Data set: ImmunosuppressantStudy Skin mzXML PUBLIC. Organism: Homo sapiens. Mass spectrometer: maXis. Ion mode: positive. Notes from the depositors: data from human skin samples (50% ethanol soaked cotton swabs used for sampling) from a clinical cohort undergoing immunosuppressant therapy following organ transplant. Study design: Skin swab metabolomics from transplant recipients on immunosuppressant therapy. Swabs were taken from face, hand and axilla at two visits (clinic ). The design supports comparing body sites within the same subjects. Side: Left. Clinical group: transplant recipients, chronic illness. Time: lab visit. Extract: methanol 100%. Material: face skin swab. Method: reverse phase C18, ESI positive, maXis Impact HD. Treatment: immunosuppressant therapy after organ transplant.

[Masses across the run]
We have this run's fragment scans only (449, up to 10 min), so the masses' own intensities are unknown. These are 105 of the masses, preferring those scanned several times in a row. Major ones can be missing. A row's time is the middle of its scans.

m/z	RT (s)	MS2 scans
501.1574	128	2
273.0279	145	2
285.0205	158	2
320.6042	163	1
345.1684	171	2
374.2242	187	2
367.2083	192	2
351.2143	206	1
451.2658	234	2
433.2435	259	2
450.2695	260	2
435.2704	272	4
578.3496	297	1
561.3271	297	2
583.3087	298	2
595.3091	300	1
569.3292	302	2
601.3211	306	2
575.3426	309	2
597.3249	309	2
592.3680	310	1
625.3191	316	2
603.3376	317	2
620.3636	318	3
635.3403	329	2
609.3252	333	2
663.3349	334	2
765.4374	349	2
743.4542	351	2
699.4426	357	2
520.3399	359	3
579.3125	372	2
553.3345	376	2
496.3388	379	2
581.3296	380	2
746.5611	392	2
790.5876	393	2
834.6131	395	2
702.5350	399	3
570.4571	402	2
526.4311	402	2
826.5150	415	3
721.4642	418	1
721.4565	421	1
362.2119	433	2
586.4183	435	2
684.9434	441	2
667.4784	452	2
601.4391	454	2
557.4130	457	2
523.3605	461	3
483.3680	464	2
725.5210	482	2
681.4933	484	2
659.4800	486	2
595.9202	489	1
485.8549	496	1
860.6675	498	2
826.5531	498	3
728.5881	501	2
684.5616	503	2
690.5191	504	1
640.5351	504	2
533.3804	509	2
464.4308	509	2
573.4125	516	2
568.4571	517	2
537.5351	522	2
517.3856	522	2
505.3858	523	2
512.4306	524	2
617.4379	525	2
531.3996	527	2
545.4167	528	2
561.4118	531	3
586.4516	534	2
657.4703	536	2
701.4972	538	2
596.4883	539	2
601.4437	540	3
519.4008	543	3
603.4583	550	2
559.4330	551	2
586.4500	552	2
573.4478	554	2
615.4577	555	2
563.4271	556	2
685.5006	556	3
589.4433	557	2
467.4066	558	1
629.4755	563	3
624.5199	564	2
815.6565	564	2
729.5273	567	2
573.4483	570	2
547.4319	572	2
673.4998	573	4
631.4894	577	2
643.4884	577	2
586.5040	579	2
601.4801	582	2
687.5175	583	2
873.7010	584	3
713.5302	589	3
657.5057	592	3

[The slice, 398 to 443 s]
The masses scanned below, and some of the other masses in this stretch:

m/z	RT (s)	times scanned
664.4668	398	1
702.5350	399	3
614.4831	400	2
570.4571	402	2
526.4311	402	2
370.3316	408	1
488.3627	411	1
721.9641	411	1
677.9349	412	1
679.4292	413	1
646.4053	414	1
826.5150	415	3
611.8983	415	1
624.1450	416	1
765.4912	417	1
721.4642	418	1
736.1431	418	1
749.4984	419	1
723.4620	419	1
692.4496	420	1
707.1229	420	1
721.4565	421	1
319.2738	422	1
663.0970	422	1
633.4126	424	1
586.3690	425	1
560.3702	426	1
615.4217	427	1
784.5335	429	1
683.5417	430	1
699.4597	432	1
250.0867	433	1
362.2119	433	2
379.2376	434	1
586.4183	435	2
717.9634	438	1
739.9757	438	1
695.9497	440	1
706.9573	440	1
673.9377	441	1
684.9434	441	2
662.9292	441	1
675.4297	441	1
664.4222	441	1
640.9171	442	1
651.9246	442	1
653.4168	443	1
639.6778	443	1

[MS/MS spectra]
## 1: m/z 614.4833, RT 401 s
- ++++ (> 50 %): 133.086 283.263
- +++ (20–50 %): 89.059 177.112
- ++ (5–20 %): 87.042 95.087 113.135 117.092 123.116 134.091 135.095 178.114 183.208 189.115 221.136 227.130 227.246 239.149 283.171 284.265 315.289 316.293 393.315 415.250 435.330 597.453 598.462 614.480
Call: C31H68NO10+; most likely C31H64O10 as [M+NH4]+. No structure assigned. (p = 0.95).
Candidates for C31H64O10 [M+NH4]+, with the chance of each:
- CCCCCCCCCCCCCOCCOCCOCCOCCOCCOCCOCCOCCOCCO: 0.41
- CC(C)CCCCCCCCCCOCCOCCOCCOCCOCCOCCOCCOCCOCCO: 0.07
- not listed: 0.52
Peak assignments:
- 89.059 C4H9O2+
- 117.092 C6H13O2+
- 123.116 C9H15+
- 133.086 C6H13O3+
- 177.112 C8H17O4+
- 239.149 C10H23O6+
- 283.171 C19H23O2+
- 283.263 C18H35O2+
- 315.289 C19H39O3+
- 614.480 C31H68NO10+ (precursor)

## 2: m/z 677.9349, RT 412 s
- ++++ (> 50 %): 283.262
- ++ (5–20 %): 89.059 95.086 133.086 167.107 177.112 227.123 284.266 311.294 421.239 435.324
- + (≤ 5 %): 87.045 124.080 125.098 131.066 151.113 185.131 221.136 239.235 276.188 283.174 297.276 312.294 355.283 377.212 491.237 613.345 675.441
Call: Small ions: 133.086 C6H13O3+, 95.086 C7H11+.

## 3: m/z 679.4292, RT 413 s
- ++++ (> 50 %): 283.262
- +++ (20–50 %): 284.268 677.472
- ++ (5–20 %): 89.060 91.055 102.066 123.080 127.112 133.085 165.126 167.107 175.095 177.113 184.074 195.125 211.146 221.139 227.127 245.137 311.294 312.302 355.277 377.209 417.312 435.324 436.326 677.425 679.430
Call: Small ions: 127.112 C8H15O+, 102.066 C3H8N3O+, 91.055 C7H7+, 89.060 C4H9O2+.

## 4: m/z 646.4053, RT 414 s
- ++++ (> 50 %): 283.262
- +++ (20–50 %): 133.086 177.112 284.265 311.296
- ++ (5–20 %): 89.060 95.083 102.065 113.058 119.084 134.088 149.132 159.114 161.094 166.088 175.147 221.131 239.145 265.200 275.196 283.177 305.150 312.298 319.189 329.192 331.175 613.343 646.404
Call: Small ions: 149.132 C11H17+, 102.065 C3H8N3O+, 89.060 C4H9O2+.

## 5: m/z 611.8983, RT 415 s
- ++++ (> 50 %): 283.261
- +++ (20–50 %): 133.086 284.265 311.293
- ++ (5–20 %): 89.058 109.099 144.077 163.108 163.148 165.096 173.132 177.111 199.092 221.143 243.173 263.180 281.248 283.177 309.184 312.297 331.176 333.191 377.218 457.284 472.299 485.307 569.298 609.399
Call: Small ions: 163.148 C12H19+, 133.086 C6H13O3+.

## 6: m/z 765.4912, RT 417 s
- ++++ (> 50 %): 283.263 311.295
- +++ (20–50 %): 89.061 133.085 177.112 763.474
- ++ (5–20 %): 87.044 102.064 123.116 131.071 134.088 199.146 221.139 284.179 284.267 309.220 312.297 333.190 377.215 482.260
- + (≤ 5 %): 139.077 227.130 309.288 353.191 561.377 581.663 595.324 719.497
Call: Small ions: 131.071 C6H11O3+, 123.116 C9H15+, 87.044 C4H7O2+.

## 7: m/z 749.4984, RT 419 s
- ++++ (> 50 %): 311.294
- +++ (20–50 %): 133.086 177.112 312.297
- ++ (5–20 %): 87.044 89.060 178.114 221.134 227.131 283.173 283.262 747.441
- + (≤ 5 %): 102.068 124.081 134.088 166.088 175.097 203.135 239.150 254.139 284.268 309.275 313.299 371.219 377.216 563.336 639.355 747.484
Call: Small ions: 89.060 C4H9O2+, 87.044 C4H7O2+.

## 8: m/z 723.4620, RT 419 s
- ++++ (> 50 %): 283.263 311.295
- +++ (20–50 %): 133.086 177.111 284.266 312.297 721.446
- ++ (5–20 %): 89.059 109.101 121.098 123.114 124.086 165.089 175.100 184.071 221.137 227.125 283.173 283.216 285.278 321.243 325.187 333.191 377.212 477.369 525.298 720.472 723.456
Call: Small ions: 133.086 C6H13O3+, 109.101 C8H13+, 89.059 C4H9O2+.

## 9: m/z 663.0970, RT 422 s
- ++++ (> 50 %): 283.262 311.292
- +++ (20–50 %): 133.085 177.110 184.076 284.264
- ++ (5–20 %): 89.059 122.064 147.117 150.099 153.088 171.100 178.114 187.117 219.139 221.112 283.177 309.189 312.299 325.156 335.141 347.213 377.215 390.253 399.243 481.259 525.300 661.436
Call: Small ions: 147.117 C11H15+, 89.059 C4H9O2+.

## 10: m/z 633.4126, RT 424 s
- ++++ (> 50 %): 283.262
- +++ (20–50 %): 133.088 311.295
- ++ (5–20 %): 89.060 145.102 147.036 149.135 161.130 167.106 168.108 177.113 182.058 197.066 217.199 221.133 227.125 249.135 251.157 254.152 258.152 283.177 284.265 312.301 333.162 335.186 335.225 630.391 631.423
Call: Small ions: 145.102 C11H13+, 89.060 C4H9O2+.

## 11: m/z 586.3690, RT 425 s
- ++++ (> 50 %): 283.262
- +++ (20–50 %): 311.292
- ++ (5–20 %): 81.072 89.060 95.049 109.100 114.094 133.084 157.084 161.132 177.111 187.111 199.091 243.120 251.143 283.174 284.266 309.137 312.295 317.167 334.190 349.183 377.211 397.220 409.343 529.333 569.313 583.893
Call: Small ions: 161.132 C12H17+, 89.060 C4H9O2+.

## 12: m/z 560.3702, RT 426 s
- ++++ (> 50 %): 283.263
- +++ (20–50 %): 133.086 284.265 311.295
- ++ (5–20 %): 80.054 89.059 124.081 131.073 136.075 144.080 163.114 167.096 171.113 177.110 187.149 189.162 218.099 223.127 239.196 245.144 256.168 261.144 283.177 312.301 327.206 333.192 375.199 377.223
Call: Small ions: 133.086 C6H13O3+, 89.059 C4H9O2+.

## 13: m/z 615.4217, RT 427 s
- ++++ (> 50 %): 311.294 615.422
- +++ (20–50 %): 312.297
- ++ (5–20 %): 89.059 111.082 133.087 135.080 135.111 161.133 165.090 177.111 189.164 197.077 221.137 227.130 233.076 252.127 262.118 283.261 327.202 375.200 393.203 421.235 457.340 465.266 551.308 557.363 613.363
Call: Small ions: 161.133 C12H17+, 133.087 C6H13O3+.

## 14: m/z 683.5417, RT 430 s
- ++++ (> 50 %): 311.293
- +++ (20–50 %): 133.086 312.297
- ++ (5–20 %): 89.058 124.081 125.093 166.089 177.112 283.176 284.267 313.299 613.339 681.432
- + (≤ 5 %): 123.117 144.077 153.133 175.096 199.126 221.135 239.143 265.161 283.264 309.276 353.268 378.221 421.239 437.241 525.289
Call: Ion formula C38H76NaO8+; adduct and structure open. This scan alone may not settle the call. (p = 0.91).
Peak assignments:
- 125.093 C6H14NaO+
- 283.176 C12H27O7+
- 309.276 C18H38NaO2+
- 311.293 C20H39O2+

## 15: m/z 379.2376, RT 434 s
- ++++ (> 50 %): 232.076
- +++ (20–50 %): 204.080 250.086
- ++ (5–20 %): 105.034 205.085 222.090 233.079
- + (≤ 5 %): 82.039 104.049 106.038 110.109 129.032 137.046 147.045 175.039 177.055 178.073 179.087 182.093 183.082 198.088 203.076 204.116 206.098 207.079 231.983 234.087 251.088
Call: Tentatively Octocrylene, CCCCC(CC)COC(=O)C(C#N)=C(c1ccccc1)c1ccccc1 (C24H27NO2, [M+NH4]+). Much of the strong signal is not assigned to this ion.

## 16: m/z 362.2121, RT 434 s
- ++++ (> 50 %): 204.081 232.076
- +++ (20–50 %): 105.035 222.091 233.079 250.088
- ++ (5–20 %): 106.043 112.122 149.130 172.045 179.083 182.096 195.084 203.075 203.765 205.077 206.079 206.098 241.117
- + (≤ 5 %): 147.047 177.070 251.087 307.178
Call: Comes out with scan 15, and together they fit one molecule, C24H27NO2, as [M+NH4]+ there and [M+H]+ here. The ion is then C24H28NO2+.
Peak assignments:
- 177.070 C14H9+
- 182.096 C13H12N+
- 204.081 C15H10N+
- 222.091 C15H12NO+
- 232.076 C16H10NO+

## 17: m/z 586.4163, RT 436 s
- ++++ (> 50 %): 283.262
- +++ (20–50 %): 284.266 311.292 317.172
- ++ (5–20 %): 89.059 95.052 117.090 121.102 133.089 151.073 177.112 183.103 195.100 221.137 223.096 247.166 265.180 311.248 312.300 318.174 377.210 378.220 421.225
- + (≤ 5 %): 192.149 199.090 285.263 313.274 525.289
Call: Ion formula probably C28H60NO11+. The call may need more than this one scan. (p = 0.54).
Candidates for C28H56O11 [M+NH4]+, with the chance of each:
- CCCCCCCCCC(=O)OCCOCCOCCOCCOCCOCCOCCOCCOCCO: 0.33
- not listed: 0.67
Peak assignments:
- 89.059 C4H9O2+
- 117.090 C6H13O2+
- 121.102 C9H13+
- 177.112 C8H17O4+
- 223.096 C12H15O4+
- 265.180 C16H25O3+
- 283.262 C18H35O2+
- 313.274 C19H37O3+

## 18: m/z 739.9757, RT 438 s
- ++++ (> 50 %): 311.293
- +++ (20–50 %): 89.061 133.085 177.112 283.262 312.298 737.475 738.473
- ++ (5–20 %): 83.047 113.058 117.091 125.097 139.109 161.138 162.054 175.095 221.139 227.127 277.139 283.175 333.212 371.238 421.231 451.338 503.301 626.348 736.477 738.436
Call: Small ions: 125.097 C8H13O+, 89.061 C4H9O2+.

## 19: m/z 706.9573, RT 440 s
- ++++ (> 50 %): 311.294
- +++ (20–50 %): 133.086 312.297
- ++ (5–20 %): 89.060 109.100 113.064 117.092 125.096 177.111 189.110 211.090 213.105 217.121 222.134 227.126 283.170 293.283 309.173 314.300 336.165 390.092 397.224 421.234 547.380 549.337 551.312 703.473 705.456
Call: Small ions: 117.092 C6H13O2+, 89.060 C4H9O2+.

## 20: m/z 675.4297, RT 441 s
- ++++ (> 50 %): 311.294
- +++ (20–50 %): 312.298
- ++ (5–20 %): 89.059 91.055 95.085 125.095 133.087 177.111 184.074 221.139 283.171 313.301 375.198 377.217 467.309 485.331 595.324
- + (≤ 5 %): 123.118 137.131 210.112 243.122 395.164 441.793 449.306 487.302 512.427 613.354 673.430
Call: Small ions: 133.087 C6H13O3+, 91.055 C7H7+, 89.059 C4H9O2+.

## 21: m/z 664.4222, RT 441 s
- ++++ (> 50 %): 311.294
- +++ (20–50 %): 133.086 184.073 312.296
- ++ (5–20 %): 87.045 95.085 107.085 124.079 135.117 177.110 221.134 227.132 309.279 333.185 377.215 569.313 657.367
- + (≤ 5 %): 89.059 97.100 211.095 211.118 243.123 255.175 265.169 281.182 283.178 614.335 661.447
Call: Small ions: 135.117 C10H15+, 107.085 C8H11+, 95.085 C7H11+, 87.045 C4H7O2+.

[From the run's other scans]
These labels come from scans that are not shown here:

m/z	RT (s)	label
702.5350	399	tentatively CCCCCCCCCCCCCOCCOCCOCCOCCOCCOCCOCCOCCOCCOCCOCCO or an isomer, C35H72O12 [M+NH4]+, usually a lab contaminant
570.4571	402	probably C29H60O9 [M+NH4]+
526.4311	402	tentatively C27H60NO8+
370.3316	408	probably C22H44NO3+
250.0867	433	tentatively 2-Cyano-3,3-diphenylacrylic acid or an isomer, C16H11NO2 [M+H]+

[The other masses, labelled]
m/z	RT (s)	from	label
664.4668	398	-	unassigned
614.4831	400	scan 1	probably C31H64O10 [M+NH4]+
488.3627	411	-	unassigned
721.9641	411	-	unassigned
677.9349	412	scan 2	unassigned
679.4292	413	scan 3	unassigned
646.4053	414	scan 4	unassigned
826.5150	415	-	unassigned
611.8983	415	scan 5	unassigned
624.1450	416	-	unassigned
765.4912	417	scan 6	unassigned
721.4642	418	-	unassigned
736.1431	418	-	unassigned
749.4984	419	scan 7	unassigned
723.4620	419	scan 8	unassigned
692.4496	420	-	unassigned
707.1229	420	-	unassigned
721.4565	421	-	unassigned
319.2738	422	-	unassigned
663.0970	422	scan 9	unassigned
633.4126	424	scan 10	unassigned
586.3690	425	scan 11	unassigned
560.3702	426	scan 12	unassigned
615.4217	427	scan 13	unassigned
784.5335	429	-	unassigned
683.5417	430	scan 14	probably C38H76NaO8+
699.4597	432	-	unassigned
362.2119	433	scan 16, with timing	probably [M+H]+ of the molecule that gives 379.2376 (tentatively Octocrylene), usually a lab contaminant
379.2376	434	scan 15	tentatively Octocrylene, C24H27NO2 [M+NH4]+ (the spectrum may be mixed), usually a lab contaminant
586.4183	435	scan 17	tentatively C28H60NO11+
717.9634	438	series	probably an ethoxylated polymer, one of a series 44.026 Da apart in neutral mass
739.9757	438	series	probably an ethoxylated polymer, one of a series 44.026 Da apart in neutral mass
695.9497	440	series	probably an ethoxylated polymer, one of a series 44.026 Da apart in neutral mass
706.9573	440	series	probably an ethoxylated polymer, one of a series 44.026 Da apart in neutral mass
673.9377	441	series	probably an ethoxylated polymer, one of a series 44.026 Da apart in neutral mass
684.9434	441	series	probably an ethoxylated polymer, one of a series 44.026 Da apart in neutral mass
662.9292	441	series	probably an ethoxylated polymer, one of a series 44.026 Da apart in neutral mass
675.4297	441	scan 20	unassigned
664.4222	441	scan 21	unassigned
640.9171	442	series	probably an ethoxylated polymer, one of a series 44.026 Da apart in neutral mass
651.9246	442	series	probably an ethoxylated polymer, one of a series 44.026 Da apart in neutral mass
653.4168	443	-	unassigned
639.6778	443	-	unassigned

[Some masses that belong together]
- At 434 s, 2 masses probably come from one molecule, tentatively Octocrylene (C24H27NO2), usually a lab contaminant: 379.2376 [M+NH4]+ and 362.2119 [M+H]+.